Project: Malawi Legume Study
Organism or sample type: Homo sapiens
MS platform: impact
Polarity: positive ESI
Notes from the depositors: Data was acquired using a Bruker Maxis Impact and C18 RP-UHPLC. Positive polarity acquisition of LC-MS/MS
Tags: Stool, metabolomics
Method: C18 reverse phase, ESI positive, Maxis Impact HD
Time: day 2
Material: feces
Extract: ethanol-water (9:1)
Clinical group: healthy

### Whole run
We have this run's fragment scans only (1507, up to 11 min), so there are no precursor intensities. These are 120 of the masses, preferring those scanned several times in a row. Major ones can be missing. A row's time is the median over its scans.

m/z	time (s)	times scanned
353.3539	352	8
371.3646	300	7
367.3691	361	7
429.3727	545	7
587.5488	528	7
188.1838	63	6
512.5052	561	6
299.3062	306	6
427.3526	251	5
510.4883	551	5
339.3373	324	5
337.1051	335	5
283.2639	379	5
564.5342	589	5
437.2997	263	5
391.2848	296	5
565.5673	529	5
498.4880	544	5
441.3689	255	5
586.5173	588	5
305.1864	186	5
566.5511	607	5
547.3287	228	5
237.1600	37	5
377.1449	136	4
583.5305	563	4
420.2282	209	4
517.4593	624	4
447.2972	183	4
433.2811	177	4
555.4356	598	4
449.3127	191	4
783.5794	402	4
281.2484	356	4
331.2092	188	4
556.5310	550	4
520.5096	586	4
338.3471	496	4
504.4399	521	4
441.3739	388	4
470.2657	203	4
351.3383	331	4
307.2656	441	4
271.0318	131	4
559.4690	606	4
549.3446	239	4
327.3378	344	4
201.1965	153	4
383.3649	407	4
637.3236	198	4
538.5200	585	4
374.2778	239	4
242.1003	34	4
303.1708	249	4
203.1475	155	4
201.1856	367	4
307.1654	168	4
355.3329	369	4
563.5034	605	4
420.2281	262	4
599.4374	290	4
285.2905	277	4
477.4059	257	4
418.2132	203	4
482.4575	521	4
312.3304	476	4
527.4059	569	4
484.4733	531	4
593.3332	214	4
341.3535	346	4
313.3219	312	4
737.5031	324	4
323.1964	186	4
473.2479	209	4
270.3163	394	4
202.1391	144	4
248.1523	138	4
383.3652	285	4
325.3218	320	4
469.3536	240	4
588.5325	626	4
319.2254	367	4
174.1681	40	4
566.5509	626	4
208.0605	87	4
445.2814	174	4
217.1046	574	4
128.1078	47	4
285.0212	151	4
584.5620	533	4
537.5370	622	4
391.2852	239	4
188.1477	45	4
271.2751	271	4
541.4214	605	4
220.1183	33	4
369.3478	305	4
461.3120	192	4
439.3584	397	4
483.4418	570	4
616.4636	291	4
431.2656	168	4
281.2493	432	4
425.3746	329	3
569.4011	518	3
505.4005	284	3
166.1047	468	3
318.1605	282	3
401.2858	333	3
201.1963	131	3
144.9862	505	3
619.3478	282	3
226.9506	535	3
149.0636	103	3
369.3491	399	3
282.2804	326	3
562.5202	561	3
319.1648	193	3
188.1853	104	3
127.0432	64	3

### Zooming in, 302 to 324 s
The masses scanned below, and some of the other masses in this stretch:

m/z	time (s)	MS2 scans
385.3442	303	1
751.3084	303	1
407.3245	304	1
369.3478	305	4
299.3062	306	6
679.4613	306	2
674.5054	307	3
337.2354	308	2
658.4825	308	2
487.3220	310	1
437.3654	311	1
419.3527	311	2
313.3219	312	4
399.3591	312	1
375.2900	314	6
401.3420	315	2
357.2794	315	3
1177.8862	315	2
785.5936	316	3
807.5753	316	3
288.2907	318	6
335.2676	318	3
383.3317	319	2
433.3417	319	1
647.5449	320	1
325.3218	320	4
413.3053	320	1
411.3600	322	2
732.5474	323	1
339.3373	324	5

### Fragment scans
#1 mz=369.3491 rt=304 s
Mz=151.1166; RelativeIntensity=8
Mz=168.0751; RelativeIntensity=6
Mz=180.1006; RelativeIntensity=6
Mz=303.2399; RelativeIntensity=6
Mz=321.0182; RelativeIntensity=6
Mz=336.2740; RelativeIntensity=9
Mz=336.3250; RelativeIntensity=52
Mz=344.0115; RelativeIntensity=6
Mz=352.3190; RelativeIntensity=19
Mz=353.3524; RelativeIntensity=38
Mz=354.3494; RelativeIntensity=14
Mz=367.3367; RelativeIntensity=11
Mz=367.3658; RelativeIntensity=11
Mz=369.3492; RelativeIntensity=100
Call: Tentative composition C22H45N2O2+.

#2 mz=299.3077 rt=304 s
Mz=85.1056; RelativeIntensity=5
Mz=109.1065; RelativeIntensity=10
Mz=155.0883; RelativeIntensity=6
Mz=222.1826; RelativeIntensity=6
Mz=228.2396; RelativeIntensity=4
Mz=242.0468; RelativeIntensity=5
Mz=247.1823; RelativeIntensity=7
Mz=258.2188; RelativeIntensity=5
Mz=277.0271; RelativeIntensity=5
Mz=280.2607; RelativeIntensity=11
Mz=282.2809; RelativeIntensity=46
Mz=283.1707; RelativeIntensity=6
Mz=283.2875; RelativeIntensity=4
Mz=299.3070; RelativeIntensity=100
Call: The ion is C18H39N2O+. A better scan would help confirm this.

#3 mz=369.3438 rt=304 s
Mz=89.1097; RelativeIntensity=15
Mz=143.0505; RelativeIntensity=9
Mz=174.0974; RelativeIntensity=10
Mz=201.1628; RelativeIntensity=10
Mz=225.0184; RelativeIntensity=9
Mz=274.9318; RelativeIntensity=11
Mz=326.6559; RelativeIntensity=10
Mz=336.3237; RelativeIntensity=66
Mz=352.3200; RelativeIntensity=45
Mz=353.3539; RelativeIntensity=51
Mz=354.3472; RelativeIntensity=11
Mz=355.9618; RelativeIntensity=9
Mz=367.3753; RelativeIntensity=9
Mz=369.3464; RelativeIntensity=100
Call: No confident match or formula.

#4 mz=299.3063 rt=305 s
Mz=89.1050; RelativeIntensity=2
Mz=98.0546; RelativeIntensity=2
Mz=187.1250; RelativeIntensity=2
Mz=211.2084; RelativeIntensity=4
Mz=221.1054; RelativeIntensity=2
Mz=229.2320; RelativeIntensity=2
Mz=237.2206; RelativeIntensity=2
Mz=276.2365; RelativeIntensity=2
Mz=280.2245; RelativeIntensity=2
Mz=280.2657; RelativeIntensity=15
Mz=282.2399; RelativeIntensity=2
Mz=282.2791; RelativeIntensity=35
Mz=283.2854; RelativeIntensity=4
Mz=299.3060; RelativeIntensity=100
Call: Tentatively N-(4-aminobutyl)tetradecanamide, CCCCCCCCCCCCCC(=O)NCCCCN or a related isomer (C18H38N2O, [M+H]+).
Peak assignments:
  m/z 282.2791 C18H36NO+
  m/z 299.3060 C18H39N2O+ (precursor)
Ranked candidates for C18H38N2O [M+H]+:
  0.09 N-(4-aminobutyl)tetradecanamide, CCCCCCCCCCCCCC(=O)NCCCCN
  0.08 CCCCCCCCCCCCC(=O)NCCCCCN (in silico)
  0.03 CCCCCCCCCCCCCCC(=O)NCCCN (in silico)
  0.80 none of these

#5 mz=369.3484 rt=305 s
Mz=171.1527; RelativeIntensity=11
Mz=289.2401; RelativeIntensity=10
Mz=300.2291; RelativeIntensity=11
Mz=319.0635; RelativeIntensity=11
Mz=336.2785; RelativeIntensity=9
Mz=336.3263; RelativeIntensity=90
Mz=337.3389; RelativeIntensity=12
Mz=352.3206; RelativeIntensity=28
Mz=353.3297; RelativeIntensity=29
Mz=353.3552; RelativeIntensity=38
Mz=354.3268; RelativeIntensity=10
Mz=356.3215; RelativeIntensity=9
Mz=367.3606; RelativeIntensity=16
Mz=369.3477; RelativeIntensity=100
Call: Tentative composition C22H45N2O2+.

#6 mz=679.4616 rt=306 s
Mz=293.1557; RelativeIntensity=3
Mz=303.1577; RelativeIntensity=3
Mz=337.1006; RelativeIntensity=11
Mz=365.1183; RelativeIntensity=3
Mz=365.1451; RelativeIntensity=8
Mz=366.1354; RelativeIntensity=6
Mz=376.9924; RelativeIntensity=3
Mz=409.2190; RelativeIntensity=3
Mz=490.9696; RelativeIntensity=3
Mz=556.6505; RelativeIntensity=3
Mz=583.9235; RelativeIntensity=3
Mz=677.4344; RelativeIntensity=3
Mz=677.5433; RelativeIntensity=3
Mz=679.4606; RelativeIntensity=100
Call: Tentative composition C33H68NaO12+. This ion alone may not settle the call.

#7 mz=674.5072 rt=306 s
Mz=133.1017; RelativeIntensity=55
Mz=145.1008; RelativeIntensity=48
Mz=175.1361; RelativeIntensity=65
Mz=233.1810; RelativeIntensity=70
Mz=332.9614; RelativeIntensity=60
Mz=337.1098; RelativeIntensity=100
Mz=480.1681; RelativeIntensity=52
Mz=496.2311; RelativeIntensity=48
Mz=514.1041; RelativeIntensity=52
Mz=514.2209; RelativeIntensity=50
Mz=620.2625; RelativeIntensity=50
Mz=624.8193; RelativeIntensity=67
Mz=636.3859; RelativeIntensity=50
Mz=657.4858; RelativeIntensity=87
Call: Tentative composition C33H72NO12+. A better scan would help confirm this. Much of the strong signal is not assigned to this ion.

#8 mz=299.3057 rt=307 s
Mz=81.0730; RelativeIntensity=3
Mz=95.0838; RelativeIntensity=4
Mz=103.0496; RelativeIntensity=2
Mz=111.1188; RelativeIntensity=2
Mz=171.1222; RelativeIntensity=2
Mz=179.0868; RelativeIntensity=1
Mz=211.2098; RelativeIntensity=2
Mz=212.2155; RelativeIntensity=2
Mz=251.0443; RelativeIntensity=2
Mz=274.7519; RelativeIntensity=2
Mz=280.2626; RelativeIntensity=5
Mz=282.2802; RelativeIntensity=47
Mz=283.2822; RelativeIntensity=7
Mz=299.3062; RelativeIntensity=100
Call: Likely formula C18H38N2O ([M+H]+, ion C18H39N2O+).
Peak assignments:
  m/z 282.2802 C18H36NO+
  m/z 299.3062 C18H39N2O+ (precursor)

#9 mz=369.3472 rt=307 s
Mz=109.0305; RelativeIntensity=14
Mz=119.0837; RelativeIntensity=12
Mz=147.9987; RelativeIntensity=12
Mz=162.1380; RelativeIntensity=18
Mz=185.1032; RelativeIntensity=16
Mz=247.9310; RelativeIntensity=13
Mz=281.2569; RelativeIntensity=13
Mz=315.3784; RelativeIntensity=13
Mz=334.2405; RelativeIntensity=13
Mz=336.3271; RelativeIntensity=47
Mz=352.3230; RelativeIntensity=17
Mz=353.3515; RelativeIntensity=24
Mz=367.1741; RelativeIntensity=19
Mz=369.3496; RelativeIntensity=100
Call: Tentative composition C22H45N2O2+. A better scan would help confirm this.

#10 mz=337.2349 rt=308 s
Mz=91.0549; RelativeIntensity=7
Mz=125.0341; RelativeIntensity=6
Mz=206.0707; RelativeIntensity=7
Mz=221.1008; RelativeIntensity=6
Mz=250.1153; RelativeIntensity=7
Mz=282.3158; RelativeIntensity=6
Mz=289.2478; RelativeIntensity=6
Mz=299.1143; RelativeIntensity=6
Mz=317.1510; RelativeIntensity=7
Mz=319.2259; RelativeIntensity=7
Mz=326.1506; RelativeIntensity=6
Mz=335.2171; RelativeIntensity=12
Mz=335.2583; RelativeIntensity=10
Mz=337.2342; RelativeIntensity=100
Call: Tentative composition C18H34NaO4+. This ion alone may not settle the call.

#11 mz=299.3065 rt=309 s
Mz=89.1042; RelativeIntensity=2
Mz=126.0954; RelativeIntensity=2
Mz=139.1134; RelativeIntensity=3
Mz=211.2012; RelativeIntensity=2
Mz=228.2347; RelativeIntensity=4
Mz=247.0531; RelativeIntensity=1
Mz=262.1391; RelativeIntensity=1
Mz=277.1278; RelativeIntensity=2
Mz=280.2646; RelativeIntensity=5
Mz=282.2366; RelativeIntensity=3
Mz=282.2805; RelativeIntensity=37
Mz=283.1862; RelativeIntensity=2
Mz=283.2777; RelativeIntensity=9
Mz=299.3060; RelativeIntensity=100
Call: Tentatively N-(4-aminobutyl)tetradecanamide, CCCCCCCCCCCCCC(=O)NCCCCN or a related isomer (C18H38N2O, [M+H]+).
Peak assignments:
  m/z 282.2805 C18H36NO+
  m/z 299.3060 C18H39N2O+ (precursor)
Ranked candidates for C18H38N2O [M+H]+:
  0.22 N-(4-aminobutyl)tetradecanamide, CCCCCCCCCCCCCC(=O)NCCCCN
  0.78 none of these

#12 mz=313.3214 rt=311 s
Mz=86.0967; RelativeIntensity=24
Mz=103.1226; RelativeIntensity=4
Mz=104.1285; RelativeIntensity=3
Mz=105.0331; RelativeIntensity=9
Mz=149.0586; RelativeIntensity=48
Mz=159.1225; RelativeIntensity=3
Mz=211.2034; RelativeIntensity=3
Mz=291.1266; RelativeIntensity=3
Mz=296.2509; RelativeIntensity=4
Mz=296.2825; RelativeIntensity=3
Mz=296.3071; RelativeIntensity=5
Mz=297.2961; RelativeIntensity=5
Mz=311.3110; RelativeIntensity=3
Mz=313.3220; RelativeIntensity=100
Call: Fragments with one fitting formula: 103.1226 C5H15N2+, 86.0967 C5H12N+.

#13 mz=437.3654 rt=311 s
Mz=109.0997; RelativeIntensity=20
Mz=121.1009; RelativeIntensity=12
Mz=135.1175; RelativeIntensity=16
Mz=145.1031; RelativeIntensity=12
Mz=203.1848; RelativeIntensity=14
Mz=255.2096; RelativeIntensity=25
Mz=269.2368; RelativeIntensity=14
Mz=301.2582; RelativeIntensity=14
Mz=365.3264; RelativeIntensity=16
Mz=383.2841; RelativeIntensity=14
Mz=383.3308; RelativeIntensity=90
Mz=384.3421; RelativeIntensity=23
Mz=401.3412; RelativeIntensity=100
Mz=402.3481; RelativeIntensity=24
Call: Tentatively 5beta-cholestane-3alpha,7alpha,12alpha,26-tetrol, CC(CO)CCCC(C)C1CCC2C3C(O)CC4CC(O)CCC4(C)C3CC(O)C12C or a related isomer (C27H48O4, [M+H]+). Likely class: Steroids and steroid derivatives.
Peak assignments:
  m/z 121.1009 C9H13+
  m/z 135.1175 C10H15+
  m/z 383.3308 C27H43O+
  m/z 401.3412 C27H45O2+
  m/z 402.3481 C27H46O2+•

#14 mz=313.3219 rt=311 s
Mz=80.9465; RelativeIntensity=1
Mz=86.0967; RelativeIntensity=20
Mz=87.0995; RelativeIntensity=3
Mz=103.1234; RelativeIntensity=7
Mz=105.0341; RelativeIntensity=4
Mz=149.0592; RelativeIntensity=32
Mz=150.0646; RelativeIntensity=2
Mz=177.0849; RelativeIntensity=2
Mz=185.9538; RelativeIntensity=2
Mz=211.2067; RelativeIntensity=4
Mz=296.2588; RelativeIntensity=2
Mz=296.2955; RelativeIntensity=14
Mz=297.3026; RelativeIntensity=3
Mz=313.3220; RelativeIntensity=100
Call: Losses from the precursor: NH3 to 296.2955. Fragments with one fitting formula: 103.1234 C5H15N2+, 86.0967 C5H12N+.

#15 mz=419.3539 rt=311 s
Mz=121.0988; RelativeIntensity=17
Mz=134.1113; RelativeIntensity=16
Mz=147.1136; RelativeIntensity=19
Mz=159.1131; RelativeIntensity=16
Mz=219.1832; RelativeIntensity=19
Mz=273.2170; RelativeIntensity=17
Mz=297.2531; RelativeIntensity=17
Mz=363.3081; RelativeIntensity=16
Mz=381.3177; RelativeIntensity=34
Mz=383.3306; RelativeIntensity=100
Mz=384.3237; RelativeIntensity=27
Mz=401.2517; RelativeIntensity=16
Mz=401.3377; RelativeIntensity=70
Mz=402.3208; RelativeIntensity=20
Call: Tentative composition C27H47O3+. Much of the strong signal is not assigned to this ion.

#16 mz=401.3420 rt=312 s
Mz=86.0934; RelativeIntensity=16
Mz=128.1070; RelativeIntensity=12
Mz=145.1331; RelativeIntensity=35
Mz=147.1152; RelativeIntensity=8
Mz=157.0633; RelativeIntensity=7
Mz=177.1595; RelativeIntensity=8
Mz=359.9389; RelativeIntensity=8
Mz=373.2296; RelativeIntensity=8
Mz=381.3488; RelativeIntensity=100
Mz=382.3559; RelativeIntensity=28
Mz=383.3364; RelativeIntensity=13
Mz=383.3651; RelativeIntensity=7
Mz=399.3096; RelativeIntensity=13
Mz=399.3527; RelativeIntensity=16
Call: Comes out with scan 13, and the two masses fit one molecule, C27H48O4, as [M+H]+ there and [M+H-2H2O]+ here. That would make the ion C27H45O2+.

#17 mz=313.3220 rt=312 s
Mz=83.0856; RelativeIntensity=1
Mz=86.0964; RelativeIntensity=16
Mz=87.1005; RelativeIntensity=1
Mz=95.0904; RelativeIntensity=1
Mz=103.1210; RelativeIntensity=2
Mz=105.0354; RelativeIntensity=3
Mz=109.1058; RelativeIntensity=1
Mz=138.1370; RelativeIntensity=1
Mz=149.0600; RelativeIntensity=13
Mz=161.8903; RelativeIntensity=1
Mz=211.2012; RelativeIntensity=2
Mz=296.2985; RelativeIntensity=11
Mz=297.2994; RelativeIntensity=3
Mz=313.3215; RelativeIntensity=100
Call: Fragments with one fitting formula: 86.0964 C5H12N+, 83.0856 C6H11+.

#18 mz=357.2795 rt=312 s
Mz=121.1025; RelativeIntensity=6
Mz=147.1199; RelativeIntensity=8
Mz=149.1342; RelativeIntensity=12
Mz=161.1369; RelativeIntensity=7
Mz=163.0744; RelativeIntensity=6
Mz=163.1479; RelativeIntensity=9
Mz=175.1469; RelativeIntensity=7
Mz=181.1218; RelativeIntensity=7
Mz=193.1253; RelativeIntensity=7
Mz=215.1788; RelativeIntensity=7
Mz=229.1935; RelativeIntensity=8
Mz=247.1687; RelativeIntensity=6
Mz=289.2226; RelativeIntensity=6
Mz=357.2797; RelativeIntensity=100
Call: Fragments with one fitting formula: 163.1479 C12H19+.

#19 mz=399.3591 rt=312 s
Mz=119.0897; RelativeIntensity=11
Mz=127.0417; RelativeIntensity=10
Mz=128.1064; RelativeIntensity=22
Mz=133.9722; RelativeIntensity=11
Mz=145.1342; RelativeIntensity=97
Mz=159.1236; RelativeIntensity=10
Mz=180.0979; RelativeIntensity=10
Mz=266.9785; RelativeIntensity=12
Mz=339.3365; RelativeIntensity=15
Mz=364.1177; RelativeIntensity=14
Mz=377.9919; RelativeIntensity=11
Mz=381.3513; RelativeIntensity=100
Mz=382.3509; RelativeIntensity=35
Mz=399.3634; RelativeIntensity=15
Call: Tentative composition C23H47N2O3+.

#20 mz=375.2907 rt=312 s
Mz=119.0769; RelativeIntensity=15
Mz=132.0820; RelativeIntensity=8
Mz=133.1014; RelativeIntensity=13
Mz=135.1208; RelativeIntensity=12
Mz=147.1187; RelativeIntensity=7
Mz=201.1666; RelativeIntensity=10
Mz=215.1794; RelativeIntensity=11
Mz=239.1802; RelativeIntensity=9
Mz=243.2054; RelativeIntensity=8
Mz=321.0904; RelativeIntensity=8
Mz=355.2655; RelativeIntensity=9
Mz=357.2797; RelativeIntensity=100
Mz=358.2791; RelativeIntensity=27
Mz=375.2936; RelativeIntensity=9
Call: The ion is C24H39O3+. Likely class: Steroids and steroid derivatives.
Peak assignments:
  m/z 133.1014 C10H13+
  m/z 215.1794 C16H23+
  m/z 357.2797 C24H37O2+
  m/z 375.2936 C24H39O3+ (precursor)

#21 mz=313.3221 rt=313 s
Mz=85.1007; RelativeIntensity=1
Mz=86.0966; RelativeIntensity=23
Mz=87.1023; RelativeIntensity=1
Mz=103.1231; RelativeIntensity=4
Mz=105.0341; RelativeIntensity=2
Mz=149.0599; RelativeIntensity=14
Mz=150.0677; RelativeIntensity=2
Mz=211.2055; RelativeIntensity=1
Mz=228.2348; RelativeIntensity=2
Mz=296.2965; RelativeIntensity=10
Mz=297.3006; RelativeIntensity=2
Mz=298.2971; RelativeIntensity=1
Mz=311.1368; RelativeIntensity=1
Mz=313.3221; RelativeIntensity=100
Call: Losses from the precursor: NH3 to 296.2965. Fragments with one fitting formula: 103.1231 C5H15N2+, 86.0966 C5H12N+.

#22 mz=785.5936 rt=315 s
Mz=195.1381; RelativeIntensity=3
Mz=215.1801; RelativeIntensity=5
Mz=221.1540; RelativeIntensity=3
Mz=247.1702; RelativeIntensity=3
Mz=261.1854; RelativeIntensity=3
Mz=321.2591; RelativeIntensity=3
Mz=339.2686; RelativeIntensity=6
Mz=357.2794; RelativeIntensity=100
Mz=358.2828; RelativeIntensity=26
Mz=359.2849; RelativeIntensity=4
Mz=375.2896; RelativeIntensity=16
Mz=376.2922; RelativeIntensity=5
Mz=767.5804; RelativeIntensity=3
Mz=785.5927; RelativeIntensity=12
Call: The ion is C48H81O8+. Likely class: Steroids and steroid derivatives.
Peak assignments:
  m/z 215.1801 C16H23+
  m/z 339.2686 C24H35O+
  m/z 357.2794 C24H37O2+
  m/z 375.2896 C24H39O3+
  m/z 785.5927 C48H81O8+ (precursor)

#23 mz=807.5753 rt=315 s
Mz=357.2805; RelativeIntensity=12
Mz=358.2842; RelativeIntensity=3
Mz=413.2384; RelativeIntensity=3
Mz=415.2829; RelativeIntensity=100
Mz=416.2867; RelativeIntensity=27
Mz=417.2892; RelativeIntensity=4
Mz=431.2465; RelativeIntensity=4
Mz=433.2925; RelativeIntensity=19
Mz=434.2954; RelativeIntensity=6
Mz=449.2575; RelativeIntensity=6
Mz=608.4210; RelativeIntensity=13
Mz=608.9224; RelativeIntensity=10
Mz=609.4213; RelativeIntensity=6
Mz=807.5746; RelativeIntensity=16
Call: The ion is C48H80NaO8+. A better scan would help confirm this.
Peak assignments:
  m/z 357.2805 C24H37O2+
  m/z 433.2925 C24H42NaO5+
  m/z 807.5746 C48H80NaO8+ (precursor)

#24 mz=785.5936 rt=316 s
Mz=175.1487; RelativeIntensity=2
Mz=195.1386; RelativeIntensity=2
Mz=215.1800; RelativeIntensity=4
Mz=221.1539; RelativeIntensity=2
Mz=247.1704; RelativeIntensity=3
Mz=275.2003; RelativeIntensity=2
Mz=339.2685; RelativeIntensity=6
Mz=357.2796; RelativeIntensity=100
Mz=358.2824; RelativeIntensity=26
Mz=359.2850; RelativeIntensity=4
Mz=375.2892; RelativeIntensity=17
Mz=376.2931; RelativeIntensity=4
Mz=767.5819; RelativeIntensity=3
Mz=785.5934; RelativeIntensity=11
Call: The ion is C48H81O8+. Likely class: Steroids and steroid derivatives.
Peak assignments:
  m/z 339.2685 C24H35O+
  m/z 357.2796 C24H37O2+
  m/z 375.2892 C24H39O3+
  m/z 785.5934 C48H81O8+ (precursor)

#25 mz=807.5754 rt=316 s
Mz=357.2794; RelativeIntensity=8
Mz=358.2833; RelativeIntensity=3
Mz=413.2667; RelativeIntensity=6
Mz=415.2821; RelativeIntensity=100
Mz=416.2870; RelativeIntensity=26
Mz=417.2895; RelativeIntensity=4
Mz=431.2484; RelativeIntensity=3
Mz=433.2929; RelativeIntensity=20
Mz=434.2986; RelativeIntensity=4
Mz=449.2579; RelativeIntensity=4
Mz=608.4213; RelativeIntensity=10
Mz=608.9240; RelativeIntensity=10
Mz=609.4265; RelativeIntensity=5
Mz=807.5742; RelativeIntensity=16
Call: The ion is C48H80NaO8+. Likely class: Steroids and steroid derivatives.
Peak assignments:
  m/z 357.2794 C24H37O2+
  m/z 413.2667 C24H38NaO4+
  m/z 415.2821 C24H40NaO4+
  m/z 433.2929 C24H42NaO5+
  m/z 807.5742 C48H80NaO8+ (precursor)

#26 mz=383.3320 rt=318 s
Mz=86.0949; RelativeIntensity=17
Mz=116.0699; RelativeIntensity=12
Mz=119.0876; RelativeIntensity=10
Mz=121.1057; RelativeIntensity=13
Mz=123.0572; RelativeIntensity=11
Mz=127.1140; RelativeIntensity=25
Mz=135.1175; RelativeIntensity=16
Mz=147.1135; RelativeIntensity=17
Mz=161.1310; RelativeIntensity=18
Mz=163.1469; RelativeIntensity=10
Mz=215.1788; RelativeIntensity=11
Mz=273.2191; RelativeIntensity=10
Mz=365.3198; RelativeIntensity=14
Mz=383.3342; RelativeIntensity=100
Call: Fragments with one fitting formula: 135.1175 C10H15+, 116.0699 C5H10NO2+.

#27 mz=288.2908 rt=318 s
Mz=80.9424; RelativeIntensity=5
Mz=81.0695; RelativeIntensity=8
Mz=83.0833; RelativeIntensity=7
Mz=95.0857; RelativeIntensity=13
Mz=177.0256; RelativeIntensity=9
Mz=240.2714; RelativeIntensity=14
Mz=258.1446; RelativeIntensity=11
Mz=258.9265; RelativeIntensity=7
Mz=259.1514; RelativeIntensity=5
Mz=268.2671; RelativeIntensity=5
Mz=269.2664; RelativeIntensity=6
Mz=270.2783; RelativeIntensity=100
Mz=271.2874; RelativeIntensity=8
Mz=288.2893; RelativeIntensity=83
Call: Likely formula C17H37NO2 ([M+H]+, ion C17H38NO2+).
Peak assignments:
  m/z 81.0695 C6H9+
  m/z 95.0857 C7H11+
  m/z 270.2783 C17H36NO+
  m/z 288.2893 C17H38NO2+ (precursor)

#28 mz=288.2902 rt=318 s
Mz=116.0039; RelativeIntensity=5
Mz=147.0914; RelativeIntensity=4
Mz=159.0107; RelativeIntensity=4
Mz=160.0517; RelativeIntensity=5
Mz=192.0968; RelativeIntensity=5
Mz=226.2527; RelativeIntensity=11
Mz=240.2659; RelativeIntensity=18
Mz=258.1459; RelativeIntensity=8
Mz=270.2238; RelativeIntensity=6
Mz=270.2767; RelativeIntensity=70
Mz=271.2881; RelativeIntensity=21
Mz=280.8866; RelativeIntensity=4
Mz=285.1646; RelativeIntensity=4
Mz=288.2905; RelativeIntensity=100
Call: Tentative composition C17H38NO2+.

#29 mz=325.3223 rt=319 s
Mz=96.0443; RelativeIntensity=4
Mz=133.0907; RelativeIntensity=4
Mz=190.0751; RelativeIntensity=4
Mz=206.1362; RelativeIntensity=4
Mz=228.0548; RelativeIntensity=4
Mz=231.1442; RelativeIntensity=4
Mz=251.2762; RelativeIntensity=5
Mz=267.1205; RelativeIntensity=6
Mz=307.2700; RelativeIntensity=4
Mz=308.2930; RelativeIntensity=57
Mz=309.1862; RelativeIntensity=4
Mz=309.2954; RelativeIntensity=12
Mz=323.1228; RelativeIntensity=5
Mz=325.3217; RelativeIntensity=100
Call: Tentative composition C20H41N2O+.

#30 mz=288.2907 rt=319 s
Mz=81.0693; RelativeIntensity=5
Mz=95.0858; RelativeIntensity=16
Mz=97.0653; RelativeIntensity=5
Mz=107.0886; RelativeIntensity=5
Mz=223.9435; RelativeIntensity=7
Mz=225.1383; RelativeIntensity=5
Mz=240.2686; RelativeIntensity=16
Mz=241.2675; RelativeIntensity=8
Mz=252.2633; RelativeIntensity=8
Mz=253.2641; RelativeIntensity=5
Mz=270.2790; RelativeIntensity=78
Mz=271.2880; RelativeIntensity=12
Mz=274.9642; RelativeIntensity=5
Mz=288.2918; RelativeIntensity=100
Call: Likely formula C17H37NO2 ([M+H]+, ion C17H38NO2+).
Peak assignments:
  m/z 81.0693 C6H9+
  m/z 95.0858 C7H11+
  m/z 97.0653 C6H9O+
  m/z 240.2686 C16H34N+
  m/z 270.2790 C17H36NO+
  m/z 288.2918 C17H38NO2+ (precursor)

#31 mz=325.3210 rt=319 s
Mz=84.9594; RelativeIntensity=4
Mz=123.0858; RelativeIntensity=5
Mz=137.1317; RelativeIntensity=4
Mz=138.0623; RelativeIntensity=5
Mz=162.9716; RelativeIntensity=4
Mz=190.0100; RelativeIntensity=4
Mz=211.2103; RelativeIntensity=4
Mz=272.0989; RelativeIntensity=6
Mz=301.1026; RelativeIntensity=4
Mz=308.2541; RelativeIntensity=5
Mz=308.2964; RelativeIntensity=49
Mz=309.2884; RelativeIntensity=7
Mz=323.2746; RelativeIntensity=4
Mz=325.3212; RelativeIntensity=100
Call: Likely formula C20H40N2O ([M+H]+, ion C20H41N2O+).
Peak assignments:
  m/z 308.2964 C20H38NO+
  m/z 325.3212 C20H41N2O+ (precursor)

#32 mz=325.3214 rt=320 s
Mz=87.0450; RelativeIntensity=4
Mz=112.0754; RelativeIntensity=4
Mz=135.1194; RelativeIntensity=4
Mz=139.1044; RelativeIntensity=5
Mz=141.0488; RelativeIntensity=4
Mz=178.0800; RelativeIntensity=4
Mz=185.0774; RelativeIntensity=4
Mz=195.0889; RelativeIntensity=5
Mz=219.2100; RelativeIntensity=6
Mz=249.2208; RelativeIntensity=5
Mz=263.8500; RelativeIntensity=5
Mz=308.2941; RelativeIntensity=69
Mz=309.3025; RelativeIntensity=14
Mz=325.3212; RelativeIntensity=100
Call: Likely formula C20H40N2O ([M+H]+, ion C20H41N2O+).
Peak assignments:
  m/z 112.0754 C6H10NO+
  m/z 308.2941 C20H38NO+
  m/z 325.3212 C20H41N2O+ (precursor)

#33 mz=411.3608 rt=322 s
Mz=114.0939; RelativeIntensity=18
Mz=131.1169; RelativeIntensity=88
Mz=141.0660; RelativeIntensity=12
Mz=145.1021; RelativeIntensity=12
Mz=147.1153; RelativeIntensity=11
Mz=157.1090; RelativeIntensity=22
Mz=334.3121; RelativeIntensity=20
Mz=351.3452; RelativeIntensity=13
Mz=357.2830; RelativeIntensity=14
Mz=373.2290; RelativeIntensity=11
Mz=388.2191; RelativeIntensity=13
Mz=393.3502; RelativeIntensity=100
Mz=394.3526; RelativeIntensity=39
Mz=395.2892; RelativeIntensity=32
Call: Tentative composition C24H47N2O3+. A better scan would help confirm this.

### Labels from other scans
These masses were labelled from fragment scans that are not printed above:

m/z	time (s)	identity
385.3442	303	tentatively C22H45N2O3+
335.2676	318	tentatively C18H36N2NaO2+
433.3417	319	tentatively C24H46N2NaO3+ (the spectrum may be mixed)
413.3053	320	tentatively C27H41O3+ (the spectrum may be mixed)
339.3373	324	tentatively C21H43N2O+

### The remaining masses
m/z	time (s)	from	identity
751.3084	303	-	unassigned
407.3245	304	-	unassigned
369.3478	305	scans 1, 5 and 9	tentatively C22H45N2O2+
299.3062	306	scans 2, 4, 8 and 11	tentatively N-(4-aminobutyl)tetradecanamide or an isomer, C18H38N2O [M+H]+
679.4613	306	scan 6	tentatively C33H68NaO12+
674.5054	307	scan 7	tentatively C33H72NO12+ (the spectrum may be mixed)
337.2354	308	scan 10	tentatively C18H34NaO4+
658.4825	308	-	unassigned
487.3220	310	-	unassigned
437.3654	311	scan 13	tentatively 5beta-cholestane-3alpha,7alpha,12alpha,26-tetrol or an isomer, C27H48O4 [M+H]+
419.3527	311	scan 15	tentatively C27H47O3+ (the spectrum may be mixed)
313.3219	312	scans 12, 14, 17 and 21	unassigned
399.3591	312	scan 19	tentatively C23H47N2O3+
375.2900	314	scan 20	C24H39O3+
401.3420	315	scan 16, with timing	probably [M+H-2H2O]+ of the molecule that gives 437.3654 (C27H48O4)
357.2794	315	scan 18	unassigned
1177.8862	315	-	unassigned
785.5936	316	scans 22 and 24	C48H81O8+
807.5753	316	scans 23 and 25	probably C48H80NaO8+
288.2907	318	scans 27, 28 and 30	probably C17H37NO2 [M+H]+
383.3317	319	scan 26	unassigned
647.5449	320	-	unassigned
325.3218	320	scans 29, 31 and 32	probably C20H40N2O [M+H]+
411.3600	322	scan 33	tentatively C24H47N2O3+
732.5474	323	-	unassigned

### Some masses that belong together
- At 311 s, 2 masses probably come from one molecule, tentatively 5beta-cholestane-3alpha,7alpha,12alpha,26-tetrol or an isomer (C27H48O4): 437.3654 [M+H]+ and 401.3420 [M+H-2H2O]+.